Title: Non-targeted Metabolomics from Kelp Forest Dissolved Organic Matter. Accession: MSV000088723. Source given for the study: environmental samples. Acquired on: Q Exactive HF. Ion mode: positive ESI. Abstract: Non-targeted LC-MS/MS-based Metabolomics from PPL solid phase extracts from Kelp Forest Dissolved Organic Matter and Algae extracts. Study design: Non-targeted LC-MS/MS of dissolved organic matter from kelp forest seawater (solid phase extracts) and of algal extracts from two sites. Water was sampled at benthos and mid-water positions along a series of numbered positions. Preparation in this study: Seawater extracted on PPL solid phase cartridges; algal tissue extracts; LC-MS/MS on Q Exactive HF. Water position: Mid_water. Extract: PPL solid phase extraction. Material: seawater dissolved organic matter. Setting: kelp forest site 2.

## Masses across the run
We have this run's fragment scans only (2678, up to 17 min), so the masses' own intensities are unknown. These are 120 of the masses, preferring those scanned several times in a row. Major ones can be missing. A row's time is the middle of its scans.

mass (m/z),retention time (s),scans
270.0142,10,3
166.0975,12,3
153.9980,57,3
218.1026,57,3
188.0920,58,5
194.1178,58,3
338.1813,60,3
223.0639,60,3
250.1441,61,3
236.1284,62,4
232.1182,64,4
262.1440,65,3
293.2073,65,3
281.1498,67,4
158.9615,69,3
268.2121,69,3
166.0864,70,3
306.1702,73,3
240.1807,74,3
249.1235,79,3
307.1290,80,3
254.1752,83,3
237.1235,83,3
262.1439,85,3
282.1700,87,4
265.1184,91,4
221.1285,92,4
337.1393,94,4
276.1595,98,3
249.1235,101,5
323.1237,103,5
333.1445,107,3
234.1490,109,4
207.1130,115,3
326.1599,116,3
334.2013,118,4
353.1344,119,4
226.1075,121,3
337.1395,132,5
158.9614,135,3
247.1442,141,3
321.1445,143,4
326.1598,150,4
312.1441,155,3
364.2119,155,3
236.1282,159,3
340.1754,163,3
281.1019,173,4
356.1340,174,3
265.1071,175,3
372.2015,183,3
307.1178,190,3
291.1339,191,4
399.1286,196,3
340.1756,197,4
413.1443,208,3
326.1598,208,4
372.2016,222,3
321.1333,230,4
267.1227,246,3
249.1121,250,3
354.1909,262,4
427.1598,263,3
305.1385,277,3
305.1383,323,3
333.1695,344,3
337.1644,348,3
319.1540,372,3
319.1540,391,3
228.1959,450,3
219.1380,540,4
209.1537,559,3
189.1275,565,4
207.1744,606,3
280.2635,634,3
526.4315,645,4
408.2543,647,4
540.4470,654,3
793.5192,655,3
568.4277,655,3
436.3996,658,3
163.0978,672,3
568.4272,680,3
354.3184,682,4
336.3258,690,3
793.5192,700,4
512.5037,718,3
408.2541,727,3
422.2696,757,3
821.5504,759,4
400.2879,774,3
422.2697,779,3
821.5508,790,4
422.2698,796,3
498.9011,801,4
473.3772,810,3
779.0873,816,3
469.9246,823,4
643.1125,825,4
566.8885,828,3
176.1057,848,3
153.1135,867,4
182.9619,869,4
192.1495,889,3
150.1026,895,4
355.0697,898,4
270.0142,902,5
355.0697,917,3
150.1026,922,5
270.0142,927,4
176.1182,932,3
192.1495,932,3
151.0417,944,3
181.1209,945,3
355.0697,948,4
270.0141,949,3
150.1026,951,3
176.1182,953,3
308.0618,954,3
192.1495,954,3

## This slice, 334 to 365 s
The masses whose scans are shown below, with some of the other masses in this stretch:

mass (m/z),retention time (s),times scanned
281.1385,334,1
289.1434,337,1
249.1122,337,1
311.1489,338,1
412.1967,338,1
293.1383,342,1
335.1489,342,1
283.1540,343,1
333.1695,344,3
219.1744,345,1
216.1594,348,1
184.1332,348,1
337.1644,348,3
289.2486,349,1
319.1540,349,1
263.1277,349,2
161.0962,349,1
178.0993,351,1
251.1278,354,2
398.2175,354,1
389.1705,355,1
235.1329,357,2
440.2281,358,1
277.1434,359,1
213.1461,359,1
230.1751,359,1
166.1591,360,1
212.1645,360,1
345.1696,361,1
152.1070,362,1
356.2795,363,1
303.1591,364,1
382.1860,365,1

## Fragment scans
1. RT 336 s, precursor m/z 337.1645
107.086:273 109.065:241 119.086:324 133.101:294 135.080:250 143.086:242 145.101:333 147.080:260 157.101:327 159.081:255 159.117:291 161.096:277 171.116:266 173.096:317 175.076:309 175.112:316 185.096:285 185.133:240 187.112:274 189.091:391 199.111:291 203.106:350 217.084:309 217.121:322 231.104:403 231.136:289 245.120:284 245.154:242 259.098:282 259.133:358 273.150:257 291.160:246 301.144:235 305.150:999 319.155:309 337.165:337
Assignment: C18H25O6+; most likely C18H24O6 as [M+H]+. No structure assigned. (p = 0.85).
Peak formulas, by exact mass: 107.086 C8H11+; 109.065 C7H9O+; 119.086 C9H11+; 133.101 C10H13+; 135.080 C9H11O+; 143.086 C11H11+ (C7H14O6 lost); 145.101 C11H13+ (C7H12O6 lost); 147.080 C10H11O+ (C8H14O5 lost); 157.101 C12H13+ (C6H12O6 lost); 159.081 C11H11O+ (C7H14O5 lost); 159.117 C12H15+ (C6H10O6 lost); 161.096 C11H13O+ (C7H12O5 lost); 171.116 C13H15+ (C5H10O6 lost); 173.096 C12H13O+ (C6H12O5 lost); 175.076 C11H11O2+ (C7H14O4 lost); 175.112 C12H15O+ (C6H10O5 lost); 185.096 C13H13O+ (C5H12O5 lost); 185.133 C14H17+ (C4H8O6 lost); 187.112 C13H15O+ (C5H10O5 lost); 189.091 C12H13O2+ (C6H12O4 lost); 199.111 C14H15O+ (C4H10O5 lost); 203.106 C13H15O2+ (C5H10O4 lost); 245.154 C16H21O2+ (C2H4O4 lost); 259.098 C15H15O4+; 259.133 C16H19O3+ (C2H6O3 lost); 273.150 C17H21O3+ (CH2O2 + H2O lost); 291.160 C17H23O4+ (CH2O2 lost); 301.144 C18H21O4+ (2 H2O lost); 319.155 C18H23O5+ (H2O lost); 337.165 C18H25O6+ (precursor)

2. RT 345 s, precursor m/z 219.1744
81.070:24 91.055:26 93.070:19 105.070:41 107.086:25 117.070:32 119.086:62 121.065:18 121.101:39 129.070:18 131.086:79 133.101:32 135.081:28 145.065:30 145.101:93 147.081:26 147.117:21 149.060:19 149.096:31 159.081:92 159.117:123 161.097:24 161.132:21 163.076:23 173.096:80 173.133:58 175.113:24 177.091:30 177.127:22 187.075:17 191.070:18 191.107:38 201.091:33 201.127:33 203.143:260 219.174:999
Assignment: Composition C15H23O+; not identified further. (p = 1.00).
Peak formulas, by exact mass: 81.070 C6H9+ (C9H14O lost); 91.055 C7H7+ (C8H16O lost); 93.070 C7H9+ (C8H14O lost); 105.070 C8H9+ (C7H14O lost); 107.086 C8H11+ (C7H12O lost); 117.070 C9H9+ (C6H14O lost); 119.086 C9H11+ (C6H12O lost); 121.065 C8H9O+ (C7H14 lost); 121.101 C9H13+ (C6H10O lost); 131.086 C10H11+ (C5H12O lost); 133.101 C10H13+ (C5H10O lost); 135.081 C9H11O+ (C6H12 lost); 145.101 C11H13+ (C4H10O lost); 147.081 C10H11O+ (C5H12 lost); 147.117 C11H15+ (C4H8O lost); 149.096 C10H13O+ (C5H10 lost); 159.117 C12H15+ (C3H8O lost); 161.097 C11H13O+ (C4H10 lost); 161.132 C12H17+ (C3H6O lost); 173.133 C13H17+ (C2H6O lost); 175.113 C12H15O+ (C3H8 lost); 177.127 C12H17O+ (C3H6 lost); 203.143 C14H19O+ (CH4 lost); 219.174 C15H23O+ (precursor)

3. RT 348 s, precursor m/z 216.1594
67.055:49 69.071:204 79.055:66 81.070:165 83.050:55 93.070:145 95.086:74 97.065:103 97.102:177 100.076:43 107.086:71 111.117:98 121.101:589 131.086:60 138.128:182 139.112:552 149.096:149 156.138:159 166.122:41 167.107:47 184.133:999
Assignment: C11H22NO3+; most likely C11H21NO3 as [M+H]+. No structure assigned. (p = 1.00).
Peak formulas, by exact mass: 67.055 C5H7+ (C6H15NO3 lost); 69.071 C5H9+ (C6H13NO3 lost); 79.055 C6H7+; 81.070 C6H9+ (C5H13NO3 lost); 83.050 C5H7O+ (C6H15NO2 lost); 93.070 C7H9+; 95.086 C7H11+ (C4H11NO3 lost); 97.065 C6H9O+ (C5H13NO2 lost); 97.102 C7H13+ (C4H9NO3 lost); 100.076 C5H10NO+ (C6H12O2 lost); 107.086 C8H11+; 111.117 C8H15+ (C3H7NO3 lost); 121.101 C9H13+; 131.086 C10H11+; 138.128 C9H16N+ (C2H6O3 lost); 139.112 C9H15O+ (C2H7NO2 lost); 149.096 C10H13O+; 156.138 C9H18NO+ (C2H4O2 lost); 167.107 C10H15O2+; 184.133 C10H18NO2+ (CH4O lost)

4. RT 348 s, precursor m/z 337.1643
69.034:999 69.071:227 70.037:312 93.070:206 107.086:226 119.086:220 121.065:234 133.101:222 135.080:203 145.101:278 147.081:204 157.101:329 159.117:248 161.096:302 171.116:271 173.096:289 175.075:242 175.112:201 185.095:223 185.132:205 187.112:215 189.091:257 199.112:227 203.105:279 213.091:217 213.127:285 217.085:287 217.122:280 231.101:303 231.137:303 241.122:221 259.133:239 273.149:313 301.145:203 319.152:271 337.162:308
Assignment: C18H25O6+; most likely C18H24O6 as [M+H]+. No structure assigned. (p = 0.92).
Peak formulas, by exact mass: 69.034 C4H5O+; 69.071 C5H9+; 93.070 C7H9+; 107.086 C8H11+; 119.086 C9H11+; 121.065 C8H9O+; 133.101 C10H13+; 135.080 C9H11O+; 145.101 C11H13+ (C7H12O6 lost); 147.081 C10H11O+ (C8H14O5 lost); 157.101 C12H13+ (C6H12O6 lost); 159.117 C12H15+ (C6H10O6 lost); 161.096 C11H13O+ (C7H12O5 lost); 171.116 C13H15+ (C5H10O6 lost); 173.096 C12H13O+ (C6H12O5 lost); 175.075 C11H11O2+ (C7H14O4 lost); 175.112 C12H15O+ (C6H10O5 lost); 185.132 C14H17+ (C4H8O6 lost); 187.112 C13H15O+ (C5H10O5 lost); 189.091 C12H13O2+ (C6H12O4 lost); 199.112 C14H15O+ (C4H10O5 lost); 213.127 C15H17O+ (C3H8O5 lost); 241.122 C16H17O2+; 259.133 C16H19O3+ (C2H6O3 lost); 273.149 C17H21O3+ (CH2O2 + H2O lost); 301.145 C18H21O4+ (2 H2O lost); 337.162 C18H25O6+ (precursor)
Candidates for C18H24O6 [M+H]+, with the chance of each: 0.04 C=C(C)C(=O)C1(O)CC(O)(C(=O)C(=C)C)CC(O)(C(=O)C(=C)C)C1; 0.04 CCCC1C2=C(CCC3=C(CC1CC)C(=O)OC3O)C(O)OC2=O; 0.03 COC1OC(=O)C=C2C3(C)CCCC(C)(C(C)=O)C3C(O)C3OC213; 0.89 something else

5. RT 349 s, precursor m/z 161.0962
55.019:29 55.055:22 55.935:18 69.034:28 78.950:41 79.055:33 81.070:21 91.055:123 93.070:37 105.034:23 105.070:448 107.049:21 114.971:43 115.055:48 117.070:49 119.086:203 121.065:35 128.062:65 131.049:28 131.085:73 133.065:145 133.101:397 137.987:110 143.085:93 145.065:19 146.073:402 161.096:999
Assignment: Composition C11H13O+; not identified further. (p = 1.00).
Peak formulas, by exact mass: 55.019 C3H3O+ (C8H10 lost); 55.055 C4H7+ (C7H6O lost); 69.034 C4H5O+ (C7H8 lost); 79.055 C6H7+ (C5H6O lost); 81.070 C6H9+ (C5H4O lost); 91.055 C7H7+ (C4H6O lost); 93.070 C7H9+ (C4H4O lost); 105.034 C7H5O+ (C4H8 lost); 105.070 C8H9+ (C3H4O lost); 107.049 C7H7O+ (C4H6 lost); 115.055 C9H7+ (C2H6O lost); 117.070 C9H9+ (C2H4O lost); 119.086 C9H11+ (C2H2O lost); 121.065 C8H9O+ (C3H4 lost); 128.062 C10H8+•; 131.049 C9H7O+ (C2H6 lost); 131.085 C10H11+ (CH2O lost); 133.065 C9H9O+ (C2H4 lost); 133.101 C10H13+ (CO lost); 143.085 C11H11+ (H2O lost); 145.065 C10H9O+ (CH4 lost); 146.073 C10H10O+•; 161.096 C11H13O+ (precursor)
Candidates, with the chance of each: 0.04 2,8-dimethyl-3,4-dihydro-2H-chromen-4-ol, Cc1cccc2c1OC(C)CC2O as [M+H-H2O]+; 0.03 2,6-dimethyl-2H-chromene, Cc1ccc2c(c1)C=CC(C)O2 as [M+H]+; 0.03 2,7-dimethyl-2H-chromene, Cc1ccc2c(c1)OC(C)C=C2 as [M+H]+; 0.03 Cc1ccc2c(c1)C(O)C(C)CO2 as [M+H-H2O]+ (in silico); 0.87 something else

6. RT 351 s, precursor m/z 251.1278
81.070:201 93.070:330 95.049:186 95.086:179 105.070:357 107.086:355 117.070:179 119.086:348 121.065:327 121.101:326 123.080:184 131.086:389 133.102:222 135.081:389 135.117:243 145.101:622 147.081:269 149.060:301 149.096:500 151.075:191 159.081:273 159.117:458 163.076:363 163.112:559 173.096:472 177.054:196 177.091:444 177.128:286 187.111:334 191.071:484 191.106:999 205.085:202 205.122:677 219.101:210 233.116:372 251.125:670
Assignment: Mass differences fit CH2O2 to 205.122, C2H4O2 to 191.106, C5H8O4 to 119.086, C6H10O4 to 105.070. By mass alone: 173.096 C12H13O+, 145.101 C11H13+, 135.081 C9H11O+, 133.102 C10H13+, 131.086 C10H11+, 121.101 C9H13+, 121.065 C8H9O+, 119.086 C9H11+, 117.070 C9H9+, 107.086 C8H11+, 105.070 C8H9+, 95.086 C7H11+, 95.049 C6H7O+, 93.070 C7H9+, 81.070 C6H9+. No formula scored well. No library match.

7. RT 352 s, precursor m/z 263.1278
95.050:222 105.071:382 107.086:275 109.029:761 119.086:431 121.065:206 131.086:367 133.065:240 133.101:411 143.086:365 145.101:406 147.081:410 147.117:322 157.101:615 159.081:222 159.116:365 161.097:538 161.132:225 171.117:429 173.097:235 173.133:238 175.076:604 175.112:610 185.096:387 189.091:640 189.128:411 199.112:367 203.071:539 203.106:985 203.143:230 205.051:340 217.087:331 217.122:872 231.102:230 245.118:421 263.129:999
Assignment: C15H19O4+; most likely C15H18O4 as [M+H]+. No structure assigned. (p = 0.83).
Peak formulas, by exact mass: 95.050 C6H7O+ (C9H12O3 lost); 105.071 C8H9+ (C7H10O4 lost); 107.086 C8H11+ (C7H8O4 lost); 109.029 C6H5O2+ (C9H14O2 lost); 119.086 C9H11+ (C6H8O4 lost); 121.065 C8H9O+ (C7H10O3 lost); 131.086 C10H11+ (C5H8O4 lost); 133.065 C9H9O+ (C6H10O3 lost); 133.101 C10H13+ (C5H6O4 lost); 143.086 C11H11+ (C4H8O4 lost); 145.101 C11H13+ (C4H6O4 lost); 147.081 C10H11O+ (C5H8O3 lost); 147.117 C11H15+ (C4H4O4 lost); 157.101 C12H13+ (C3H6O4 lost); 159.081 C11H11O+ (C4H8O3 lost); 159.116 C12H15+ (C3H4O4 lost); 161.097 C11H13O+ (C4H6O3 lost); 161.132 C12H17+ (C3H2O4 lost); 171.117 C13H15+ (C2H4O4 lost); 173.097 C12H13O+ (C3H6O3 lost); 173.133 C13H17+ (C2H2O4 lost); 175.076 C11H11O2+ (C4H8O2 lost); 175.112 C12H15O+ (C3H4O3 lost); 185.096 C13H13O+ (C2H6O3 lost); 189.091 C12H13O2+ (C3H6O2 lost); 189.128 C13H17O+ (C2H2O3 lost); 199.112 C14H15O+ (CH2O2 + H2O lost); 203.071 C12H11O3+ (C3H8O lost); 203.106 C13H15O2+ (C2H4O2 lost); 205.051 C11H9O4+ (C4H10 lost); 217.087 C13H13O3+ (C2H6O lost); 217.122 C14H17O2+ (CH2O2 lost); 231.102 C14H15O3+ (CH4O lost); 245.118 C15H17O3+ (H2O lost); 263.129 C15H19O4+ (precursor)

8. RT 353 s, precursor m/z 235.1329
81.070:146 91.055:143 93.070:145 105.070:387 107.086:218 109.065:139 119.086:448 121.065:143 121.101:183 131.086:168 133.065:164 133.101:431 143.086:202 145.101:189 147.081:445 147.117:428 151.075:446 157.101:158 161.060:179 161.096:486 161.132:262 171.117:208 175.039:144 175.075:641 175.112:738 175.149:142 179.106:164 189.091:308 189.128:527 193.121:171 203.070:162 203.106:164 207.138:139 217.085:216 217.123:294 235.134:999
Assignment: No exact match. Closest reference: Terrecyclic Acid, C=C1C(=O)CC2C3CCC(C(=O)O)C12CC3(C)C ([M+H]+ 249.1485), shifted by -14.0157 (-CH2). (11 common, 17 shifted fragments) Formula C14H18O3, [M+H]+. Treat the relationship as a lead only.
Peak formulas, by exact mass: 81.070 C6H9+ (C8H10O3 lost); 91.055 C7H7+ (C7H12O3 lost); 93.070 C7H9+ (C7H10O3 lost); 105.070 C8H9+ (C6H10O3 lost); 107.086 C8H11+ (C6H8O3 lost); 109.065 C7H9O+ (C7H10O2 lost); 119.086 C9H11+ (C5H8O3 lost); 121.101 C9H13+ (C5H6O3 lost); 131.086 C10H11+ (C4H8O3 lost); 133.065 C9H9O+ (C5H10O2 lost); 133.101 C10H13+ (C4H6O3 lost); 143.086 C11H11+ (C3H8O3 lost); 145.101 C11H13+ (C3H6O3 lost); 147.081 C10H11O+ (C4H8O2 lost); 147.117 C11H15+ (C3H4O3 lost); 151.075 C9H11O2+ (C5H8O lost); 157.101 C12H13+ (C2H6O3 lost); 161.060 C10H9O2+ (C4H10O lost); 161.096 C11H13O+ (C3H6O2 lost); 161.132 C12H17+ (C2H2O3 lost); 171.117 C13H15+ (CH2O2 + H2O lost); 175.075 C11H11O2+ (C3H8O lost); 175.112 C12H15O+ (C2H4O2 lost); 189.128 C13H17O+ (CH2O2 lost); 207.138 C13H19O2+ (CO lost); 217.123 C14H17O2+ (H2O lost); 235.134 C14H19O3+ (precursor)

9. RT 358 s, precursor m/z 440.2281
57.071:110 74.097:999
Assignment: Best ion formula, uncertain: C22H34NO8+. (p = 0.82).
Peak formulas, by exact mass: 57.071 C4H9+

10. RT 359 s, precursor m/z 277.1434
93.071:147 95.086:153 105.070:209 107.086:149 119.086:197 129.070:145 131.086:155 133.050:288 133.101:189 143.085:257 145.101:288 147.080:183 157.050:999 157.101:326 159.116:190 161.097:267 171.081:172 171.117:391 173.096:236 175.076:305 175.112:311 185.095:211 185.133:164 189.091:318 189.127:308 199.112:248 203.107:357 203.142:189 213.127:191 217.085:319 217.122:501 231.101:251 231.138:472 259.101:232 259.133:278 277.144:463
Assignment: Composition C16H21O4+; not identified further. (p = 1.00).
Peak formulas, by exact mass: 93.071 C7H9+ (C9H12O4 lost); 95.086 C7H11+ (C9H10O4 lost); 105.070 C8H9+ (C8H12O4 lost); 107.086 C8H11+ (C8H10O4 lost); 119.086 C9H11+ (C7H10O4 lost); 129.070 C10H9+ (C6H12O4 lost); 131.086 C10H11+ (C6H10O4 lost); 133.050 C5H9O4+ (C11H12 lost); 133.101 C10H13+ (C6H8O4 lost); 143.085 C11H11+ (C5H10O4 lost); 145.101 C11H13+ (C5H8O4 lost); 147.080 C10H11O+ (C6H10O3 lost); 157.050 C7H9O4+ (C9H12 lost); 157.101 C12H13+ (C4H8O4 lost); 159.116 C12H15+ (C4H6O4 lost); 161.097 C11H13O+ (C5H8O3 lost); 171.081 C12H11O+ (C4H10O3 lost); 171.117 C13H15+ (C3H6O4 lost); 173.096 C12H13O+ (C4H8O3 lost); 175.076 C11H11O2+ (C5H10O2 lost); 175.112 C12H15O+ (C4H6O3 lost); 185.133 C14H17+ (C2H4O4 lost); 189.091 C12H13O2+ (C4H8O2 lost); 189.127 C13H17O+ (C3H4O3 lost); 199.112 C14H15O+ (C2H6O3 lost); 203.107 C13H15O2+ (C3H6O2 lost); 213.127 C15H17O+ (CH2O2 + H2O lost); 217.122 C14H17O2+ (C2H4O2 lost); 231.101 C14H15O3+ (C2H6O lost); 231.138 C15H19O2+ (CH2O2 lost); 259.133 C16H19O3+ (H2O lost); 277.144 C16H21O4+ (precursor)

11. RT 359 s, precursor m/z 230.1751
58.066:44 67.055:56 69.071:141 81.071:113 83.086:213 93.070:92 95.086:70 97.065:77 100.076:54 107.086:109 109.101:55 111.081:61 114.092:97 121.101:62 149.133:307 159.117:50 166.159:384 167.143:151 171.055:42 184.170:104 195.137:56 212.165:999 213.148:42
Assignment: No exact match. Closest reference: Dodecanedioic acid, O=C(O)CCCCCCCCCCC(=O)O ([M+H]+ 231.1591), shifted by -0.9840 (+HN -O). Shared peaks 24, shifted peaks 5. Ion C12H24NO3+, neutral C12H23NO3. The scaffold is a hypothesis.
Peak formulas, by exact mass: 67.055 C5H7+ (C7H17NO3 lost); 69.071 C5H9+ (C7H15NO3 lost); 81.071 C6H9+ (C6H15NO3 lost); 83.086 C6H11+ (C6H13NO3 lost); 93.070 C7H9+; 95.086 C7H11+ (C5H13NO3 lost); 97.065 C6H9O+ (C6H15NO2 lost); 100.076 C5H10NO+ (C7H14O2 lost); 107.086 C8H11+; 109.101 C8H13+ (C4H11NO3 lost); 111.081 C7H11O+ (C5H13NO2 lost); 114.092 C6H12NO+ (C6H12O2 lost); 121.101 C9H13+; 149.133 C11H17+; 159.117 C12H15+; 166.159 C11H20N+ (CH2O2 + H2O lost); 167.143 C11H19O+ (CH5NO2 lost); 184.170 C11H22NO+ (CH2O2 lost); 212.165 C12H22NO2+ (H2O lost); 213.148 C12H21O3+ (NH3 lost)

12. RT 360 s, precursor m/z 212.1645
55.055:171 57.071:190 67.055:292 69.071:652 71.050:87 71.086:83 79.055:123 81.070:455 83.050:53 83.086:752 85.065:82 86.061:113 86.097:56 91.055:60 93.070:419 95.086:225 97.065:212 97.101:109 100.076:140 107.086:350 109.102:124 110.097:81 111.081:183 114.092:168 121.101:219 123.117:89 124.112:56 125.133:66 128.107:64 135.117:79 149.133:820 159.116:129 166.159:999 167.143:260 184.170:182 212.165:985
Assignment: Comes out with scan 11, and the two masses fit one molecule, C12H23NO3, as [M+H]+ there and [M+H-H2O]+ here. That would make the ion C12H22NO2+.
Peak formulas, by exact mass: 55.055 C4H7+ (C8H15NO2 lost); 57.071 C4H9+ (C8H13NO2 lost); 67.055 C5H7+ (C7H15NO2 lost); 69.071 C5H9+ (C7H13NO2 lost); 71.050 C4H7O+ (C8H15NO lost); 71.086 C5H11+ (C7H11NO2 lost); 79.055 C6H7+ (C6H15NO2 lost); 81.070 C6H9+ (C6H13NO2 lost); 83.050 C5H7O+ (C7H15NO lost); 83.086 C6H11+ (C6H11NO2 lost); 85.065 C5H9O+ (C7H13NO lost); 91.055 C7H7+; 93.070 C7H9+ (C5H13NO2 lost); 95.086 C7H11+ (C5H11NO2 lost); 97.065 C6H9O+ (C6H13NO lost); 97.101 C7H13+ (C5H9NO2 lost); 107.086 C8H11+ (C4H11NO2 lost); 109.102 C8H13+ (C4H9NO2 lost); 110.097 C7H12N+ (C5H10O2 lost); 111.081 C7H11O+ (C5H11NO lost); 114.092 C6H12NO+ (C6H10O lost); 121.101 C9H13+ (C3H9NO2 lost); 123.117 C9H15+ (C3H7NO2 lost); 124.112 C8H14N+ (C4H8O2 lost); 125.133 C9H17+ (C3H5NO2 lost); 135.117 C10H15+ (C2H7NO2 lost); 149.133 C11H17+ (CH5NO2 lost); 159.116 C12H15+ (2 H2O + NH3 lost); 166.159 C11H20N+ (CH2O2 lost); 167.143 C11H19O+ (CH3NO lost); 212.165 C12H22NO2+ (precursor)

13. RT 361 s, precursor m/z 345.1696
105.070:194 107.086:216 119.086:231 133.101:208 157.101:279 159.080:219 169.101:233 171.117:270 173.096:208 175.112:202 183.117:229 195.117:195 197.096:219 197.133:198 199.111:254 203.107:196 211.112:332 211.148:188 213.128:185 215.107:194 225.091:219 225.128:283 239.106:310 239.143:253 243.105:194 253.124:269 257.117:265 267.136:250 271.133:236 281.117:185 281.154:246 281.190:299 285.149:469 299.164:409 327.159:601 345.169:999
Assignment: Composition C20H25O5+; not identified further. (p = 0.99).
Peak formulas, by exact mass: 105.070 C8H9+; 107.086 C8H11+; 119.086 C9H11+; 133.101 C10H13+; 157.101 C12H13+ (C8H12O5 lost); 159.080 C11H11O+ (C9H14O4 lost); 169.101 C13H13+ (C7H12O5 lost); 171.117 C13H15+ (C7H10O5 lost); 173.096 C12H13O+ (C8H12O4 lost); 175.112 C12H15O+ (C8H10O4 lost); 183.117 C14H15+ (C6H10O5 lost); 195.117 C15H15+ (C5H10O5 lost); 197.096 C14H13O+ (C6H12O4 lost); 197.133 C15H17+ (C5H8O5 lost); 203.107 C13H15O2+ (C7H10O3 lost); 211.112 C15H15O+ (C5H10O4 lost); 211.148 C16H19+ (C4H6O5 lost); 213.128 C15H17O+ (C5H8O4 lost); 215.107 C14H15O2+ (C6H10O3 lost); 225.091 C15H13O2+ (C5H12O3 lost); 225.128 C16H17O+ (C4H8O4 lost); 239.106 C16H15O2+ (C4H10O3 lost); 239.143 C17H19O+ (C3H6O4 lost); 253.124 C17H17O2+ (C3H8O3 lost); 257.117 C16H17O3+ (C4H8O2 lost); 271.133 C17H19O3+ (C3H6O2 lost); 281.117 C18H17O3+; 281.154 C19H21O2+ (CH2O2 + H2O lost); 285.149 C18H21O3+ (C2H4O2 lost); 299.164 C19H23O3+ (CH2O2 lost); 327.159 C20H23O4+ (H2O lost); 345.169 C20H25O5+ (precursor)

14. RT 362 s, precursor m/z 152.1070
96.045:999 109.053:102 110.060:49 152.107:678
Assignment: Composition C9H14NO+; not identified further. (p = 1.00).
Peak formulas, by exact mass: 96.045 C5H6NO+ (C4H8 lost); 109.053 C6H7NO+•; 110.060 C6H8NO+ (C3H6 lost); 152.107 C9H14NO+ (precursor)

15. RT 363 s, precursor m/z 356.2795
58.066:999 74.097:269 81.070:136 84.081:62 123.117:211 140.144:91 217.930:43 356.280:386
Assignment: C20H38NO4+; most likely C20H37NO4 as [M+H]+. No structure assigned. (p = 0.97). Class: Fatty Acyls.
Peak formulas, by exact mass: 58.066 C3H8N+; 74.097 C4H12N+; 81.070 C6H9+; 84.081 C5H10N+; 123.117 C9H15+; 140.144 C9H18N+; 356.280 C20H38NO4+ (precursor)
Candidates for C20H37NO4 [M+H]+, with the chance of each: 0.11 COC(=O)CCCCCCCCC(=O)OC1CC(C)(C)NC(C)(C)C1 (in silico); 0.03 CCC(C)(CC(C)(C)C(=O)OC)C(=O)OC1CC(C)(C)NC(C)(C)C1; 0.86 something else

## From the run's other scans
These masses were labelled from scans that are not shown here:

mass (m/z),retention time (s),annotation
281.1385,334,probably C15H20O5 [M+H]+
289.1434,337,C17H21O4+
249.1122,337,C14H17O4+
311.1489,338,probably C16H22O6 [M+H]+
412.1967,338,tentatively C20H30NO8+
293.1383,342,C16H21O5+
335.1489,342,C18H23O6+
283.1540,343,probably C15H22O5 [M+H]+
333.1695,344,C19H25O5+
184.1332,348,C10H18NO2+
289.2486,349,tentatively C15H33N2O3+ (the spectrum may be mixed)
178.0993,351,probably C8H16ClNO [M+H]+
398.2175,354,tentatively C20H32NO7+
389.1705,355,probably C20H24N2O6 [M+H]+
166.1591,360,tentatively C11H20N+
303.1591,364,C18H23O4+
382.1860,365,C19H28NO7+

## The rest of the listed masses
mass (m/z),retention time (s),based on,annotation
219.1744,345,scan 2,C15H23O+
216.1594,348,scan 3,probably C11H21NO3 [M+H]+
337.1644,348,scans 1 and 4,probably C18H24O6 [M+H]+
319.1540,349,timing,probably [M+H-H2O]+ of the molecule that gives 337.1644 (C18H24O6)
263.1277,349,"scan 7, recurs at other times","probably C15H18O4 [M+H]+ (perhaps background, or a peak's tail)"
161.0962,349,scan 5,C11H13O+
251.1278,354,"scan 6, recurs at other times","unassigned (perhaps background, or a peak's tail)"
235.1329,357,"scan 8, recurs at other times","probably C14H18O3 [M+H]+ (perhaps background, or a peak's tail)"
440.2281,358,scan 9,tentatively C22H34NO8+
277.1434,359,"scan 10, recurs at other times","C16H21O4+ (perhaps background, or a peak's tail)"
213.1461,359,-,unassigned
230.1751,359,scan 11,probably C12H23NO3 [M+H]+
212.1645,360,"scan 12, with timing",probably [M+H-H2O]+ of the molecule that gives 230.1751 (C12H23NO3)
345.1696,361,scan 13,C20H25O5+
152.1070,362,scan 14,C9H14NO+
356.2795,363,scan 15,probably C20H37NO4 [M+H]+

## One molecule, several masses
- At 348 s, 2 masses probably come from one molecule, C18H24O6: 337.1644 [M+H]+ and 319.1540 [M+H-H2O]+.
- At 359 s, 2 masses probably come from one molecule, C12H23NO3: 230.1751 [M+H]+ and 212.1645 [M+H-H2O]+.